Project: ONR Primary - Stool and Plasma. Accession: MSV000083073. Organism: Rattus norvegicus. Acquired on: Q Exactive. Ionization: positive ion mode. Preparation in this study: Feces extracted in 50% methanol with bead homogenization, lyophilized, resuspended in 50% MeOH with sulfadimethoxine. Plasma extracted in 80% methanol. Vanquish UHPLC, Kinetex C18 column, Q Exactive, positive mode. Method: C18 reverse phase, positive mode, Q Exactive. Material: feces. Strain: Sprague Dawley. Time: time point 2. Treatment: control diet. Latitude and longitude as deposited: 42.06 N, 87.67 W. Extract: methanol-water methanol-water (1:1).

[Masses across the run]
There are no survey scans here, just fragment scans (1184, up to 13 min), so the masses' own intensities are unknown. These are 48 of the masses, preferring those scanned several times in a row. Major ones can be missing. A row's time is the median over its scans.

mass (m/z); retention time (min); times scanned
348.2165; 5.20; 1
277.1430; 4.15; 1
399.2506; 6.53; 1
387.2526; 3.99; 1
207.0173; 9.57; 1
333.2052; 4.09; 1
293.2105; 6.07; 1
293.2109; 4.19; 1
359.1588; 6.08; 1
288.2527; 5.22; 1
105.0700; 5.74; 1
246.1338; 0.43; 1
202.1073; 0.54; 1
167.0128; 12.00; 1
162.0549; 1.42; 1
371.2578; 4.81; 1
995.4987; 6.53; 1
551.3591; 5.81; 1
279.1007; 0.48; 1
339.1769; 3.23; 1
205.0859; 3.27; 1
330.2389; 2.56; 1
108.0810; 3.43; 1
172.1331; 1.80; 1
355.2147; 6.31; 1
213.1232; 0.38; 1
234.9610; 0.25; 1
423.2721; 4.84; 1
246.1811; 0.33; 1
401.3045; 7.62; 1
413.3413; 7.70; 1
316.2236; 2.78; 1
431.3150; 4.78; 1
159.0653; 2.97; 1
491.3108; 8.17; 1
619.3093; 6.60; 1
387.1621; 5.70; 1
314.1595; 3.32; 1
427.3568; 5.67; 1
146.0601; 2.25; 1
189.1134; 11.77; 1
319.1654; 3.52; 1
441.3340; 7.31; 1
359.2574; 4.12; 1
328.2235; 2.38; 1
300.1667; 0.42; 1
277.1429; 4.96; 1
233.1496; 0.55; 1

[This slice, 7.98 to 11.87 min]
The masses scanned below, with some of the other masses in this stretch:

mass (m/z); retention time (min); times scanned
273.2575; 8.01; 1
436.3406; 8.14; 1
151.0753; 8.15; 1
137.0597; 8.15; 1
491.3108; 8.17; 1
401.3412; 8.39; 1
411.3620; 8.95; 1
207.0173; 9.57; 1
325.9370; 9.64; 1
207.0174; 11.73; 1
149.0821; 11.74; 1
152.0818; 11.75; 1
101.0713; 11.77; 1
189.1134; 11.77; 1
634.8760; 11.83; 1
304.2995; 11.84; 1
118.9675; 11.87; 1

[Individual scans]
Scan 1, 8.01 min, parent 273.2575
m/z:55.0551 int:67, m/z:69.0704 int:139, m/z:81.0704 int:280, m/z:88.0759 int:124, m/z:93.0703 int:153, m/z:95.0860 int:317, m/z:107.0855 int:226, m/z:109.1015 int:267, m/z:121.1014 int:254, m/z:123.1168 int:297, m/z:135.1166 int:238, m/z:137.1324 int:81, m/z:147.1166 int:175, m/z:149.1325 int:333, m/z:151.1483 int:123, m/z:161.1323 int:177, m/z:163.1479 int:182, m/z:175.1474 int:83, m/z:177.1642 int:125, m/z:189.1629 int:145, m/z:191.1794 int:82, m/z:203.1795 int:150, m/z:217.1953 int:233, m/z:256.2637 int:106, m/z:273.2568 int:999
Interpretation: Composition C20H33+; not identified further.
Peaks:
  273.2568 = C20H33+ (precursor)
  217.1953 = C16H25+ (loss of C4H8)
  203.1795 = C15H23+ (loss of C5H10)
  191.1794 = C14H23+ (loss of C6H10)
  177.1642 = C13H21+ (loss of C7H12)
  175.1474 = C13H19+ (loss of C7H14)
  163.1479 = C12H19+ (loss of C8H14)
  161.1323 = C12H17+ (loss of C8H16)
  151.1483 = C11H19+ (loss of C9H14)
  149.1325 = C11H17+ (loss of C9H16)
  147.1166 = C11H15+ (loss of C9H18)
  137.1324 = C10H17+ (loss of C10H16)
  135.1166 = C10H15+ (loss of C10H18)
  123.1168 = C9H15+ (loss of C11H18)
  121.1014 = C9H13+ (loss of C11H20)
  109.1015 = C8H13+ (loss of C12H20)
  107.0855 = C8H11+ (loss of C12H22)
  95.0860 = C7H11+ (loss of C13H22)
  93.0703 = C7H9+ (loss of C13H24)
  81.0704 = C6H9+ (loss of C14H24)
  69.0704 = C5H9+
  55.0551 = C4H7+

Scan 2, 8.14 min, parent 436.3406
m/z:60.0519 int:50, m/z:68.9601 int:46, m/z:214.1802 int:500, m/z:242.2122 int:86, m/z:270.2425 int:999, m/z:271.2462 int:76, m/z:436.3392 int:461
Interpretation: Ranked ion formulas (unconfirmed): C26H46NO4+, score 0.36.

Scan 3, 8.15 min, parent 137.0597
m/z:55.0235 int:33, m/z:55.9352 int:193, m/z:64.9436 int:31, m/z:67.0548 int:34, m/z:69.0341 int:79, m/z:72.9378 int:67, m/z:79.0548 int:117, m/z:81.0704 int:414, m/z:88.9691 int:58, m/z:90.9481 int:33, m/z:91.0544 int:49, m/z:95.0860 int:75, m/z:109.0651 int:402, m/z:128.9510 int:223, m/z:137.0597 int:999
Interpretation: Composition C8H9O2+; not identified further.
Peaks:
  137.0597 = C8H9O2+ (precursor)
  109.0651 = C7H9O+ (loss of CO)
  91.0544 = C7H7+ (loss of CH2O2)
  81.0704 = C6H9+ (loss of C2O2)
  79.0548 = C6H7+ (loss of C2H2O2)
  69.0341 = C4H5O+ (loss of C4H4O)
  67.0548 = C5H7+ (loss of C3H2O2)

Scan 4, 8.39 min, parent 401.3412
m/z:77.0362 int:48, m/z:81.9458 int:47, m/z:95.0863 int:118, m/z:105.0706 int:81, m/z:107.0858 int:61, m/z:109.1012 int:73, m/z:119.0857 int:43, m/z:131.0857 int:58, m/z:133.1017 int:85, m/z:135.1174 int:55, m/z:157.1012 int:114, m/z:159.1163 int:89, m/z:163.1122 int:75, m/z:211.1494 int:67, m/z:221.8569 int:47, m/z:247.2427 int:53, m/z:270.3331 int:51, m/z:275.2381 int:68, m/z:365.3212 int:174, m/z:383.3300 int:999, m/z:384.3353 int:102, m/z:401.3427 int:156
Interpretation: Composition C27H45O2+; not identified further. Class: Steroids and steroid derivatives.
Peaks:
  401.3427 = C27H45O2+ (precursor)
  383.3300 = C27H43O+ (loss of H2O)
  365.3212 = C27H41+ (loss of 2 H2O)
  275.2381 = C19H31O+ (loss of C8H14O)
  247.2427 = C18H31+ (loss of C9H14O2)
  163.1122 = C11H15O+
  159.1163 = C12H15+
  157.1012 = C12H13+
  135.1174 = C10H15+
  133.1017 = C10H13+
  131.0857 = C10H11+
  119.0857 = C9H11+
  109.1012 = C8H13+
  107.0858 = C8H11+
  105.0706 = C8H9+
  95.0863 = C7H11+

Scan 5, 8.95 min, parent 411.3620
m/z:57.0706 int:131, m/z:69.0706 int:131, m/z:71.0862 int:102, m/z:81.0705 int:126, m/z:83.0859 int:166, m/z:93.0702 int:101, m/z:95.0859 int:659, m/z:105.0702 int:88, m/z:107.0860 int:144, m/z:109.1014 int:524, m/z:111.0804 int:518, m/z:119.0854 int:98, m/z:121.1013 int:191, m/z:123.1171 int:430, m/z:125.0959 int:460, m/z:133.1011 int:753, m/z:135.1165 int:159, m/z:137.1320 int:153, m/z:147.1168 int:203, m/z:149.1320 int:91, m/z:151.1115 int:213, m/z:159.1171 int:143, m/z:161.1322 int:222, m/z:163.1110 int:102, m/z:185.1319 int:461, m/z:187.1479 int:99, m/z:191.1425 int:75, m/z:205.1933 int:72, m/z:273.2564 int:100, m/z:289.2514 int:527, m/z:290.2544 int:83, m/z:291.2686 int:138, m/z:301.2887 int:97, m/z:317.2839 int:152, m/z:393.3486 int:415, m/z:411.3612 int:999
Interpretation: Composition C29H47O+; not identified further.
Peaks:
  411.3612 = C29H47O+ (precursor)
  317.2839 = C22H37O+ (loss of C7H10)
  301.2887 = C22H37+ (loss of C7H10O)
  291.2686 = C20H35O+ (loss of C9H12)
  191.1425 = C13H19O+
  187.1479 = C14H19+
  185.1319 = C14H17+
  163.1110 = C11H15O+
  161.1322 = C12H17+
  159.1171 = C12H15+
  151.1115 = C10H15O+
  149.1320 = C11H17+
  147.1168 = C11H15+
  137.1320 = C10H17+
  135.1165 = C10H15+
  133.1011 = C10H13+
  125.0959 = C8H13O+
  123.1171 = C9H15+
  121.1013 = C9H13+
  119.0854 = C9H11+
  111.0804 = C7H11O+
  109.1014 = C8H13+
  107.0860 = C8H11+
  105.0702 = C8H9+
  95.0859 = C7H11+
  93.0702 = C7H9+
  83.0859 = C6H11+
  81.0705 = C6H9+
  71.0862 = C5H11+
  69.0706 = C5H9+
  57.0706 = C4H9+

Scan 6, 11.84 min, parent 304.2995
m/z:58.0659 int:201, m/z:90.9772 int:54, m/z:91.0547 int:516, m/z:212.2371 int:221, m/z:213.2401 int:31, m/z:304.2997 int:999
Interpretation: [M]+ of C21H38N: Benzododecinium, CCCCCCCCCCCC[N+](C)(C)Cc1ccccc1, or an isomer much like it.
Peaks:
  304.2997 = C21H38N+ (precursor)
  212.2371 = C14H30N+ (loss of C7H8)
  91.0547 = C7H7+
  58.0659 = C3H8N+

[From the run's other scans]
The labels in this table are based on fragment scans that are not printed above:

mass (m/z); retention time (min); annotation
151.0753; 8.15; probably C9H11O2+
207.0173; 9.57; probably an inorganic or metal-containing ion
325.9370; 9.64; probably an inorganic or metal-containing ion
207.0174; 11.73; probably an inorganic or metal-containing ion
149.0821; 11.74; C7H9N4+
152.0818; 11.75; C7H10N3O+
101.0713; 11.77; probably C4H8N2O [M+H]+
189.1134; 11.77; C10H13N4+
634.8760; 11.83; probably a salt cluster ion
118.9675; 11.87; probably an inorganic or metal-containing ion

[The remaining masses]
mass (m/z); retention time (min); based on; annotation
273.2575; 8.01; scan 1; C20H33+
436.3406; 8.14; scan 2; no label
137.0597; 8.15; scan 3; C8H9O2+
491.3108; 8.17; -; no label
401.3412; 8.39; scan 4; C27H45O2+
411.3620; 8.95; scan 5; C29H47O+
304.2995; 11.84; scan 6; Benzododecinium or an isomer, C21H38N [M]+, usually a lab contaminant